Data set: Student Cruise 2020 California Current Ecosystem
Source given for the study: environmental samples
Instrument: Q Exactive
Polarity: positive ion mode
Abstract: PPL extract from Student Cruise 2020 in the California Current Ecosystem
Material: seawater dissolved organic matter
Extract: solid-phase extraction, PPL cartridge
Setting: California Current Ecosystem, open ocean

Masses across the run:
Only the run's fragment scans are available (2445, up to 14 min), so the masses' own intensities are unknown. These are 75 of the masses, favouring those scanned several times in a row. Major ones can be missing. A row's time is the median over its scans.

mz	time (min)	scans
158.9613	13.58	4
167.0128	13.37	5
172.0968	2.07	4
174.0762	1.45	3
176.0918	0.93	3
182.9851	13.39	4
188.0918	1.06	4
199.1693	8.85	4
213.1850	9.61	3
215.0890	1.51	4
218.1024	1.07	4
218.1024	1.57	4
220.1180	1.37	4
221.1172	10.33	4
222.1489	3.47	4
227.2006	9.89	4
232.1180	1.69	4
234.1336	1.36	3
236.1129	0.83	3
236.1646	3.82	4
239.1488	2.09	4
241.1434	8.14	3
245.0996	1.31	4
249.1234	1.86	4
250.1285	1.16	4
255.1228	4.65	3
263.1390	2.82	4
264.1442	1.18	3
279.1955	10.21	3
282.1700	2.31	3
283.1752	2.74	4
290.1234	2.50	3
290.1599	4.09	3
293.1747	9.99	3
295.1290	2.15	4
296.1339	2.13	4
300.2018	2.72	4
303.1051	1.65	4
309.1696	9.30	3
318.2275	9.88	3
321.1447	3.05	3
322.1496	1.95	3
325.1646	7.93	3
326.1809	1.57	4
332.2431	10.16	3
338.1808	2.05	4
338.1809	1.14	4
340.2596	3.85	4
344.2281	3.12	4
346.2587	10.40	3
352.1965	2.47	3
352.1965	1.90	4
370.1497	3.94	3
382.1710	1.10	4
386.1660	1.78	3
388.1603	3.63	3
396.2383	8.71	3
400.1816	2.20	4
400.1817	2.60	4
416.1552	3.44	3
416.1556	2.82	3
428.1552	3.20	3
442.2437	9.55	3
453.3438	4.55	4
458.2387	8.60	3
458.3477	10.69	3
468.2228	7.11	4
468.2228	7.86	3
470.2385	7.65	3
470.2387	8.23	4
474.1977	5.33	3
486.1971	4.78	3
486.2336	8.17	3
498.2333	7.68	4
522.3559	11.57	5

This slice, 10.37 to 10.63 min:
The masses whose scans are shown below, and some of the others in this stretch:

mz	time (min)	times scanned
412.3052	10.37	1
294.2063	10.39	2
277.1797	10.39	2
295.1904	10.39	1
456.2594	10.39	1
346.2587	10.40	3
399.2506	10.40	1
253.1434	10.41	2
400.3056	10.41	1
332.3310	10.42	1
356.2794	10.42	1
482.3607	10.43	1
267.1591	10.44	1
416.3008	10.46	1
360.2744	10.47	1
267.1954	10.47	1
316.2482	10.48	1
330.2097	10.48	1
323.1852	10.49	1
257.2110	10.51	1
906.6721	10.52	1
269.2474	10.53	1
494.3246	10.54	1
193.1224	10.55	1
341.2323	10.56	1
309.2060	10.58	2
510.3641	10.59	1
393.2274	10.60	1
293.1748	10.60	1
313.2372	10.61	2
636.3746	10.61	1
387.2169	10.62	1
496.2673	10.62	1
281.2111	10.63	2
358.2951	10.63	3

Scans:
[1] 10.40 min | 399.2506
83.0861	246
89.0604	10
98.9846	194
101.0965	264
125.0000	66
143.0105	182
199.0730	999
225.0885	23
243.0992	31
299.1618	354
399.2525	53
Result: Level 2: Tri(butoxyethyl)phosphate | C18H39O7P | [M+H]+ | C(COP(=O)(OCCOCCCC)OCCOCCCC)OCCCC. Compound class: Organic acids and derivatives / Organic phosphoric acids and derivatives.
Peaks: 399.2525 precursor | 243.0992 C8H20O6P+ (loss of C10H20O) | 225.0885 C8H18O5P+ (loss of C10H22O2) | 199.0730 C6H16O5P+ | 143.0105 C2H8O5P+ | 125.0000 C2H6O4P+ | 101.0965 C6H13O+ | 98.9846 H4O4P+ | 83.0861 C6H11+

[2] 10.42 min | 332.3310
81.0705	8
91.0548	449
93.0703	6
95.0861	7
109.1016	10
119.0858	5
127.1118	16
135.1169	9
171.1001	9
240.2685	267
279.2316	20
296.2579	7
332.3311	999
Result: Benzyl-dimethyl-tetradecylammonium, CCCCCCCCCCCCCC[N+](C)(C)Cc1ccccc1 or a close isomer (C23H42N, [M]+). Confidence 0.97.
Peaks: 332.3311 precursor | 240.2685 C16H34N+ (loss of C7H8) | 91.0548 C7H7+

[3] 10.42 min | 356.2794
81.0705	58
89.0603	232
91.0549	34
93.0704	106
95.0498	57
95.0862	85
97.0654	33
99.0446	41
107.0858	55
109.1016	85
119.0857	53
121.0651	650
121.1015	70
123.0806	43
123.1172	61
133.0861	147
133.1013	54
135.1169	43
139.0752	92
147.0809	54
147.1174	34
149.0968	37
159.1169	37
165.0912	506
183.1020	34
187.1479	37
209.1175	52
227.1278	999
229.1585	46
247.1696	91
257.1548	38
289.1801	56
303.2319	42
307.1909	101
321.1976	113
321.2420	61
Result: C20H38NO4+; most likely C20H34O4 as [M+NH4]+. No structure assigned. Confidence 0.93. Class: Benzene and substituted derivatives.
Possible structures for C20H34O4 [M+NH4]+ (probability): CC(C)(C)CC(C)(C)c1ccc(OCCOCCOCCO)cc1: 49% | not listed: 51%
Peaks: 303.2319 C20H31O2+ (loss of 2 H2O + NH3) | 227.1278 C12H19O4+ (loss of C8H19N) | 165.0912 C10H13O2+ | 147.0809 C10H11O+ | 139.0752 C8H11O2+ | 135.1169 C10H15+ | 133.1013 C10H13+ | 123.1172 C9H15+ | 123.0806 C8H11O+ | 121.1015 C9H13+ | 121.0651 C8H9O+ | 119.0857 C9H11+ | 109.1016 C8H13+ | 107.0858 C8H11+ | 99.0446 C5H7O2+ | 95.0862 C7H11+ | 95.0498 C6H7O+ | 93.0704 C7H9+ | 81.0705 C6H9+

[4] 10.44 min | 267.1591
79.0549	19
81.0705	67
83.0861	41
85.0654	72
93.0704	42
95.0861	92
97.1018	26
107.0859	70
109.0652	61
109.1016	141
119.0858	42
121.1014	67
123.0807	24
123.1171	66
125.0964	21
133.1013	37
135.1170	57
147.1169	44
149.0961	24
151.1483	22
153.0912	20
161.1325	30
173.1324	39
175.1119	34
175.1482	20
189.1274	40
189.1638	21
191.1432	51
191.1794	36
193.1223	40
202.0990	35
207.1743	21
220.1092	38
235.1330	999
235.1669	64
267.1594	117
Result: C15H23O4+; most likely C15H22O4 as [M+H]+. No structure assigned. Confidence 0.95.
Peaks: 267.1594 precursor | 235.1330 C14H19O3+ (loss of CH4O) | 191.1432 C13H19O+ (loss of C2H4O3) | 147.1169 C11H15+ (loss of C4H8O4) | 135.1170 C10H15+ (loss of C5H8O4) | 123.1171 C9H15+ (loss of C6H8O4) | 121.1014 C9H13+ (loss of C6H10O4) | 119.0858 C9H11+ (loss of C6H12O4) | 109.1016 C8H13+ (loss of C7H10O4) | 109.0652 C7H9O+ (loss of C8H14O3) | 107.0859 C8H11+ (loss of C7H12O4) | 95.0861 C7H11+ (loss of C8H12O4) | 93.0704 C7H9+ (loss of C8H14O4) | 85.0654 C5H9O+ (loss of C10H14O3) | 83.0861 C6H11+ (loss of C9H12O4) | 81.0705 C6H9+ (loss of C9H14O4)

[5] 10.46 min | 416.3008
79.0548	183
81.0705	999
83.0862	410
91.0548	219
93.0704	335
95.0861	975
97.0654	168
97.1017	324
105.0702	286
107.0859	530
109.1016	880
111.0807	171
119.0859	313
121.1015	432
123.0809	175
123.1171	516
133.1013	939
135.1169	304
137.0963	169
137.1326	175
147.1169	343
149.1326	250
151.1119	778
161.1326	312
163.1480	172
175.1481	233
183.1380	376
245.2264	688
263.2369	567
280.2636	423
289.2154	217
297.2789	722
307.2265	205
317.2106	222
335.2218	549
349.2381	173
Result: Best ion formula, uncertain: C22H42NO6+. Confidence 0.58.
Peaks: 349.2381 C21H33O4+ | 335.2218 C20H31O4+ | 297.2789 C19H37O2+ (loss of C3H5NO4) | 280.2636 C18H34NO+ (loss of C4H8O5) | 263.2369 C18H31O+ (loss of C4H11NO5) | 183.1380 C11H19O2+ | 175.1481 C13H19+ | 163.1480 C12H19+ | 161.1326 C12H17+ | 151.1119 C10H15O+ | 149.1326 C11H17+ | 147.1169 C11H15+ | 137.1326 C10H17+ | 137.0963 C9H13O+ | 135.1169 C10H15+ | 133.1013 C10H13+ | 123.1171 C9H15+ | 123.0809 C8H11O+ | 121.1015 C9H13+ | 119.0859 C9H11+ | 111.0807 C7H11O+ | 109.1016 C8H13+ | 107.0859 C8H11+ | 105.0702 C8H9+ | 97.1017 C7H13+ | 97.0654 C6H9O+ | 95.0861 C7H11+ | 93.0704 C7H9+ | 91.0548 C7H7+ | 83.0862 C6H11+ | 81.0705 C6H9+ | 79.0548 C6H7+

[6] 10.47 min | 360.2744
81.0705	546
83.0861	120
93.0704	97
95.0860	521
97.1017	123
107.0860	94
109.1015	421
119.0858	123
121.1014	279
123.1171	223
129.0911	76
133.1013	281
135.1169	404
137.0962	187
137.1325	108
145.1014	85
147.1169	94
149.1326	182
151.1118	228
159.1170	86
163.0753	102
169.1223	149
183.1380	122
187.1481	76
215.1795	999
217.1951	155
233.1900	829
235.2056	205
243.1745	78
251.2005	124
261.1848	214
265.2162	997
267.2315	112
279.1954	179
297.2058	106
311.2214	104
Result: C19H38NO5+; most likely C19H34O5 as [M+NH4]+. No structure assigned. Confidence 0.97.
Peaks: 265.2162 C17H29O2+ | 261.1848 C17H25O2+ | 251.2005 C16H27O2+ | 243.1745 C17H23O+ | 235.2056 C16H27O+ | 233.1900 C16H25O+ | 217.1951 C16H25+ | 215.1795 C16H23+ | 187.1481 C14H19+ | 183.1380 C11H19O2+ (loss of C8H19NO3) | 169.1223 C10H17O2+ (loss of C9H21NO3) | 163.0753 C10H11O2+ | 159.1170 C12H15+ | 151.1118 C10H15O+ | 149.1326 C11H17+ | 147.1169 C11H15+ | 145.1014 C11H13+ | 137.1325 C10H17+ | 137.0962 C9H13O+ | 135.1169 C10H15+ | 133.1013 C10H13+ | 129.0911 C7H13O2+ | 123.1171 C9H15+ | 121.1014 C9H13+ | 119.0858 C9H11+ | 109.1015 C8H13+ | 107.0860 C8H11+ | 97.1017 C7H13+ | 95.0860 C7H11+ | 93.0704 C7H9+ | 83.0861 C6H11+ | 81.0705 C6H9+

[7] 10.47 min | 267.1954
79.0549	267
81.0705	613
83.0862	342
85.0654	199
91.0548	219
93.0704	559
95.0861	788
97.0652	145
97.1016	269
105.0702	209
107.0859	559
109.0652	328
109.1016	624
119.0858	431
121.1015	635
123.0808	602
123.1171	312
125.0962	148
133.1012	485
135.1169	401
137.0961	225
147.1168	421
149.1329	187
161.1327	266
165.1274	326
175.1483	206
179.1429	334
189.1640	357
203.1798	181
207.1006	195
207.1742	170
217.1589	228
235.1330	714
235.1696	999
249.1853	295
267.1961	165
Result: Ion formula C16H27O3+; adduct and structure open. Confidence 1.00.
Possible structures for C16H26O3 [M+H]+ (probability): COC(=O)C=C(C)CCC=C(C)CCC1OC1(C)C: 8% | not listed: 92%
Peaks: 267.1961 precursor | 249.1853 C16H25O2+ (loss of H2O) | 235.1696 C15H23O2+ (loss of CH4O) | 217.1589 C15H21O+ | 207.1742 C14H23O+ (loss of C2H4O2) | 203.1798 C15H23+ (loss of CH2O2 + H2O) | 189.1640 C14H21+ (loss of C2H6O3) | 179.1429 C12H19O+ (loss of C4H8O2) | 175.1483 C13H19+ (loss of C3H8O3) | 165.1274 C11H17O+ (loss of C5H10O2) | 161.1327 C12H17+ (loss of C4H10O3) | 149.1329 C11H17+ (loss of C5H10O3) | 147.1168 C11H15+ (loss of C5H12O3) | 137.0961 C9H13O+ (loss of C7H14O2) | 135.1169 C10H15+ (loss of C6H12O3) | 133.1012 C10H13+ (loss of C6H14O3) | 125.0962 C8H13O+ (loss of C8H14O2) | 123.1171 C9H15+ (loss of C7H12O3) | 123.0808 C8H11O+ (loss of C8H16O2) | 121.1015 C9H13+ (loss of C7H14O3) | 119.0858 C9H11+ (loss of C7H16O3) | 109.1016 C8H13+ (loss of C8H14O3) | 109.0652 C7H9O+ (loss of C9H18O2) | 107.0859 C8H11+ (loss of C8H16O3) | 105.0702 C8H9+ (loss of C8H18O3) | 97.1016 C7H13+ (loss of C9H14O3) | 97.0652 C6H9O+ (loss of C10H18O2) | 95.0861 C7H11+ (loss of C9H16O3) | 93.0704 C7H9+ (loss of C9H18O3) | 91.0548 C7H7+ (loss of C9H20O3) | 85.0654 C5H9O+ (loss of C11H18O2) | 83.0862 C6H11+ (loss of C10H16O3) | 81.0705 C6H9+ (loss of C10H18O3) | 79.0549 C6H7+ (loss of C10H20O3)

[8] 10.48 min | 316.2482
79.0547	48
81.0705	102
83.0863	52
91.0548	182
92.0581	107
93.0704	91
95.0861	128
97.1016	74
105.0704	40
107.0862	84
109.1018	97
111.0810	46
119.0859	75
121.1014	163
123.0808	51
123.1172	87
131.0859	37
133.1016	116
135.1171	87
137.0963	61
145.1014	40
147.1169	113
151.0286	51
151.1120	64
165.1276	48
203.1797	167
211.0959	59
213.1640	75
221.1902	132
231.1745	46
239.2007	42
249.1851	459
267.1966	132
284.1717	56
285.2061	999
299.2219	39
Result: C17H34NO4+; most likely C17H30O4 as [M+NH4]+. No structure assigned. Confidence 0.98.
Peaks: 285.2061 C16H29O4+ (loss of CH5N) | 267.1966 C16H27O3+ | 249.1851 C16H25O2+ | 239.2007 C15H27O2+ (loss of C2H7NO2) | 231.1745 C16H23O+ | 221.1902 C15H25O+ | 213.1640 C16H21+ | 203.1797 C15H23+ | 165.1276 C11H17O+ | 151.1120 C10H15O+ | 147.1169 C11H15+ | 145.1014 C11H13+ | 137.0963 C9H13O+ | 135.1171 C10H15+ | 133.1016 C10H13+ | 123.1172 C9H15+ (loss of C8H19NO4) | 123.0808 C8H11O+ | 121.1014 C9H13+ | 119.0859 C9H11+ | 111.0810 C7H11O+ | 109.1018 C8H13+ | 107.0862 C8H11+ | 97.1016 C7H13+ | 95.0861 C7H11+ | 93.0704 C7H9+ | 91.0548 C7H7+ | 83.0863 C6H11+ | 81.0705 C6H9+ | 79.0547 C6H7+

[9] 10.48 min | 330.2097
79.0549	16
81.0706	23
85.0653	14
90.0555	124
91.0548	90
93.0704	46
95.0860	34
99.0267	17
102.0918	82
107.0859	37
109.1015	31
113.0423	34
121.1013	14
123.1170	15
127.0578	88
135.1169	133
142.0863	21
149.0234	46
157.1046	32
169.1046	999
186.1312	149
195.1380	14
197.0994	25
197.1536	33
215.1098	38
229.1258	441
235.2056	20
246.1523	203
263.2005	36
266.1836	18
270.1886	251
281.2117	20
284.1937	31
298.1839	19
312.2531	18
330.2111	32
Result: C17H32NO3S+; most likely C17H31NO3S as [M+H]+. No structure assigned. Confidence 0.92.
Peaks: 330.2111 precursor | 270.1886 C15H28NOS+ (loss of C2H4O2) | 246.1523 C12H24NO2S+ (loss of C5H8O) | 229.1258 C12H21O2S+ (loss of C5H11NO) | 186.1312 C10H20NS+ (loss of C7H12O3) | 169.1046 C10H17S+ (loss of C7H15NO3) | 135.1169 C10H15+ (loss of C7H17NO3S) | 127.0578 C7H11S+ | 102.0918 C5H12NO+ | 93.0704 C7H9+ | 91.0548 C7H7+ | 90.0555 C3H8NO2+

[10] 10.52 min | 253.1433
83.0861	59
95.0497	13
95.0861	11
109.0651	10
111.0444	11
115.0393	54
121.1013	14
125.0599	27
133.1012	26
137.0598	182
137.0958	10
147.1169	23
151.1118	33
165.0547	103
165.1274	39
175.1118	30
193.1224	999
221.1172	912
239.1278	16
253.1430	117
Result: C14H21O4+; most likely C14H20O4 as [M+H]+. No structure assigned. Confidence 0.98.
Possible structures for C14H20O4 [M+H]+ (probability): COC(=O)CCC(=O)C1=C(C)C(=O)CCC1(C)C (in silico): 9% | COC(=O)C1(C)CC2C(=O)CC1(C)C(=O)C2(C)C: 7% | not listed: 84%
Peaks: 253.1430 precursor | 221.1172 C13H17O3+ (loss of CH4O) | 193.1224 C12H17O2+ (loss of C2H4O2) | 165.0547 C9H9O3+ (loss of C5H12O) | 137.0598 C8H9O2+ (loss of C6H12O2) | 115.0393 C5H7O3+ (loss of C9H14O) | 83.0861 C6H11+ (loss of C8H10O4)

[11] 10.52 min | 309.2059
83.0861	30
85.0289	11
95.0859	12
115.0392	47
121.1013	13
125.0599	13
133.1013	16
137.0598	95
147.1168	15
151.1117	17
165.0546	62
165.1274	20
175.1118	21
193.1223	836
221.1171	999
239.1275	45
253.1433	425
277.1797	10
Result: C18H29O4+; most likely C18H28O4 as [M+H]+. No structure assigned. Confidence 0.99.
Peaks: 253.1433 C14H21O4+ (loss of C4H8) | 221.1171 C13H17O3+ (loss of C5H12O) | 193.1223 C12H17O2+ (loss of C6H12O2) | 165.0546 C9H9O3+ (loss of C9H20O) | 137.0598 C8H9O2+ (loss of C10H20O2) | 115.0392 C5H7O3+ (loss of C13H22O)

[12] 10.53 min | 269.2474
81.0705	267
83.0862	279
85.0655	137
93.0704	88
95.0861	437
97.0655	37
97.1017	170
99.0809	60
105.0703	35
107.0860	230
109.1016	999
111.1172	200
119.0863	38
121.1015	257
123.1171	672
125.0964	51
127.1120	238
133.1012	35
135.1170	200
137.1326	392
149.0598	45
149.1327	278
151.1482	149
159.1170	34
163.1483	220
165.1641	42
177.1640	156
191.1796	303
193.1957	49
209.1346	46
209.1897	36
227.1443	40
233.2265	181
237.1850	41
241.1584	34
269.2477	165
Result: C17H33O2+; most likely C17H32O2 as [M+H]+. No structure assigned. Confidence 0.83.
Peaks: 269.2477 precursor | 233.2265 C17H29+ (loss of 2 H2O) | 193.1957 C14H25+ (loss of C3H8O2) | 191.1796 C14H23+ | 165.1641 C12H21+ (loss of C5H12O2) | 151.1482 C11H19+ (loss of C6H14O2) | 137.1326 C10H17+ (loss of C7H16O2) | 135.1170 C10H15+ | 127.1120 C8H15O+ (loss of C9H18O) | 125.0964 C8H13O+ (loss of C9H20O) | 123.1171 C9H15+ (loss of C8H18O2) | 121.1015 C9H13+ | 111.1172 C8H15+ (loss of C9H18O2) | 109.1016 C8H13+ (loss of C9H20O2) | 107.0860 C8H11+ | 99.0809 C6H11O+ (loss of C11H22O) | 97.1017 C7H13+ (loss of C10H20O2) | 95.0861 C7H11+ (loss of C10H22O2) | 93.0704 C7H9+ | 85.0655 C5H9O+ (loss of C12H24O) | 83.0862 C6H11+ (loss of C11H22O2) | 81.0705 C6H9+ (loss of C11H24O2)

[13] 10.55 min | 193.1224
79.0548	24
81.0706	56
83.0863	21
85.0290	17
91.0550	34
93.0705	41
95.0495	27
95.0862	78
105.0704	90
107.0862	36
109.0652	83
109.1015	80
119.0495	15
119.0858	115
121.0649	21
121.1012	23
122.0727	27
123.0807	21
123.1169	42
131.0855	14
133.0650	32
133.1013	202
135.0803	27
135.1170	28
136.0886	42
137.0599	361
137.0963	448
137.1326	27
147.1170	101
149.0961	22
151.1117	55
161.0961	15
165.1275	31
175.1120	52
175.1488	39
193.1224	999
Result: Ion formula C12H17O2+; adduct and structure open. Confidence 1.00.
Peaks: 193.1224 precursor | 175.1120 C12H15O+ (loss of H2O) | 165.1275 C11H17O+ (loss of CO) | 151.1117 C10H15O+ (loss of C2H2O) | 149.0961 C10H13O+ (loss of C2H4O) | 147.1170 C11H15+ (loss of CH2O2) | 137.1326 C10H17+ (loss of C2O2) | 137.0963 C9H13O+ (loss of C3H4O) | 137.0599 C8H9O2+ (loss of C4H8) | 135.1170 C10H15+ (loss of C2H2O2) | 135.0803 C9H11O+ (loss of C3H6O) | 133.1013 C10H13+ (loss of C2H4O2) | 133.0650 C9H9O+ (loss of C3H8O) | 123.1169 C9H15+ (loss of C3H2O2) | 123.0807 C8H11O+ (loss of C4H6O) | 121.1012 C9H13+ (loss of C3H4O2) | 121.0649 C8H9O+ (loss of C4H8O) | 119.0858 C9H11+ (loss of C3H6O2) | 109.1015 C8H13+ (loss of C4H4O2) | 109.0652 C7H9O+ (loss of C5H8O) | 107.0862 C8H11+ (loss of C4H6O2) | 105.0704 C8H9+ (loss of C4H8O2) | 95.0862 C7H11+ (loss of C5H6O2) | 95.0495 C6H7O+ (loss of C6H10O) | 93.0705 C7H9+ (loss of C5H8O2) | 91.0550 C7H7+ (loss of C5H10O2) | 83.0863 C6H11+ (loss of C6H6O2) | 81.0706 C6H9+ (loss of C6H8O2) | 79.0548 C6H7+ (loss of C6H10O2)

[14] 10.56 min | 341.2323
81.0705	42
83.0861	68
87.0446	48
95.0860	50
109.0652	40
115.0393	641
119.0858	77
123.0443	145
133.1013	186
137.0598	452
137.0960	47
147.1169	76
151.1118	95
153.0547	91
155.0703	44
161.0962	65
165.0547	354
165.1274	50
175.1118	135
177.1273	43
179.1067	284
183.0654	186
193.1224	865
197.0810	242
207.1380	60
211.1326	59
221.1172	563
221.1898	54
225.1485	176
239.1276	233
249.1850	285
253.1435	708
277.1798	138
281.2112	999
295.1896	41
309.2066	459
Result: C19H33O5+; most likely C19H32O5 as [M+H]+. No structure assigned. Confidence 0.90.
Peaks: 309.2066 C18H29O4+ (loss of CH4O) | 281.2112 C17H29O3+ (loss of C2H4O2) | 277.1798 C17H25O3+ | 253.1435 C14H21O4+ (loss of C5H12O) | 249.1850 C16H25O2+ (loss of C3H8O3) | 239.1276 C13H19O4+ (loss of C6H14O) | 225.1485 C13H21O3+ (loss of C6H12O2) | 221.1898 C15H25O+ (loss of C4H8O4) | 211.1326 C12H19O3+ (loss of C7H14O2) | 207.1380 C13H19O2+ (loss of C6H14O3) | 197.0810 C10H13O4+ (loss of C9H20O) | 193.1224 C12H17O2+ (loss of C7H16O3) | 183.0654 C9H11O4+ (loss of C10H22O) | 179.1067 C11H15O2+ (loss of C8H18O3) | 177.1273 C12H17O+ (loss of C7H16O4) | 175.1118 C12H15O+ | 165.1274 C11H17O+ (loss of C8H16O4) | 165.0547 C9H9O3+ | 161.0962 C11H13O+ | 155.0703 C8H11O3+ (loss of C11H22O2) | 153.0547 C8H9O3+ (loss of C11H24O2) | 151.1118 C10H15O+ (loss of C9H18O4) | 147.1169 C11H15+ (loss of C8H18O5) | 137.0960 C9H13O+ | 137.0598 C8H9O2+ | 133.1013 C10H13+ | 123.0443 C7H7O2+ | 119.0858 C9H11+ | 115.0393 C5H7O3+ | 109.0652 C7H9O+ | 95.0860 C7H11+ | 87.0446 C4H7O2+ | 83.0861 C6H11+ | 81.0705 C6H9+

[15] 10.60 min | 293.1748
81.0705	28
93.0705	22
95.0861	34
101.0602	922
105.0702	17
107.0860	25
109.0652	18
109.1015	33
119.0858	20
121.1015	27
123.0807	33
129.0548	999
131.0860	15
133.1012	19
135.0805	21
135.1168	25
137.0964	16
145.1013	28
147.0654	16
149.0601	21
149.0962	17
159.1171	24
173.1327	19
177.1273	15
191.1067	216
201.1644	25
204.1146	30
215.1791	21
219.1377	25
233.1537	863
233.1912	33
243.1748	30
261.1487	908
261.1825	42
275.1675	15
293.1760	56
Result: C17H25O4+; most likely C17H24O4 as [M+H]+. No structure assigned. Confidence 0.99.
Possible structures for C17H24O4 [M+H]+ (probability): COC(=O)CCCC(=O)c1cc(C(C)C)c(OC)cc1C: 11% | methyl 5-(4-ethoxy-2,3,6-trimethylphenyl)-5-oxopentanoate, CCOc1cc(C)c(C(=O)CCCC(=O)OC)c(C)c1C: 6% | not listed: 83%
Peaks: 293.1760 precursor | 261.1487 C16H21O3+ (loss of CH4O) | 233.1537 C15H21O2+ (loss of C2H4O2) | 191.1067 C12H15O2+ (loss of C5H10O2) | 129.0548 C6H9O3+ (loss of C11H16O) | 101.0602 C5H9O2+ (loss of C12H16O2)

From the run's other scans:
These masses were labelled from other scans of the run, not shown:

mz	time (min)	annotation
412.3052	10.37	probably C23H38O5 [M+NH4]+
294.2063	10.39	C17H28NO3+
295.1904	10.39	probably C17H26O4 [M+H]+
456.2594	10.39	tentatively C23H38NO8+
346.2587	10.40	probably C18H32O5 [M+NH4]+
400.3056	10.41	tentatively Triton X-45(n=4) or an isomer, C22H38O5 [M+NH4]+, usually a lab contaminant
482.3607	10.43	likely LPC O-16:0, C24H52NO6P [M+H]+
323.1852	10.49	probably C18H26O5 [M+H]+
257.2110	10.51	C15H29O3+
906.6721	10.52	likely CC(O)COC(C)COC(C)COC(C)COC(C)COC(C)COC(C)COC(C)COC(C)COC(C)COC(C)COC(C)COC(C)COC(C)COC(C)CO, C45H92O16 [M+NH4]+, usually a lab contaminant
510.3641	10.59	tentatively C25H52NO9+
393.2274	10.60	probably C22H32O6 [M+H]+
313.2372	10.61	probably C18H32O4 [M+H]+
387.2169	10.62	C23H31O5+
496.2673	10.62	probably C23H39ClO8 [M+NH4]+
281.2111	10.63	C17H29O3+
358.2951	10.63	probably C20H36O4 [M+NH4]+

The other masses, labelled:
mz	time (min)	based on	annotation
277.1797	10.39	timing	probably [M+H-H2O]+ of the molecule that gives 295.1904 (C17H26O4)
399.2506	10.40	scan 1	putatively Tri(butoxyethyl)phosphate, C18H39O7P [M+H]+, usually a lab contaminant
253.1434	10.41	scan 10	probably C14H20O4 [M+H]+
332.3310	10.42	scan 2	Benzyl-dimethyl-tetradecylammonium or an isomer, C23H42N [M]+, usually a lab contaminant
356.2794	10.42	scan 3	probably C20H34O4 [M+NH4]+
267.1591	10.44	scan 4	probably C15H22O4 [M+H]+
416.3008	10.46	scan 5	tentatively C22H42NO6+
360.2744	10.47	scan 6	probably C19H34O5 [M+NH4]+
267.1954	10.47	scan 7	C16H27O3+
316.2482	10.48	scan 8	probably C17H30O4 [M+NH4]+
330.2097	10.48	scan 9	probably C17H31NO3S [M+H]+
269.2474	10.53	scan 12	probably C17H32O2 [M+H]+
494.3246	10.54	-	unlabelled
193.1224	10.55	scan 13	C12H17O2+
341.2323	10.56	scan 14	probably C19H32O5 [M+H]+
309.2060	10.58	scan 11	probably C18H28O4 [M+H]+
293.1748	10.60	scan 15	probably C17H24O4 [M+H]+
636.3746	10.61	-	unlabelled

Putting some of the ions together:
- At 10.39 min, 2 masses probably come from one molecule, C17H26O4: 295.1904 [M+H]+ and 277.1797 [M+H-H2O]+.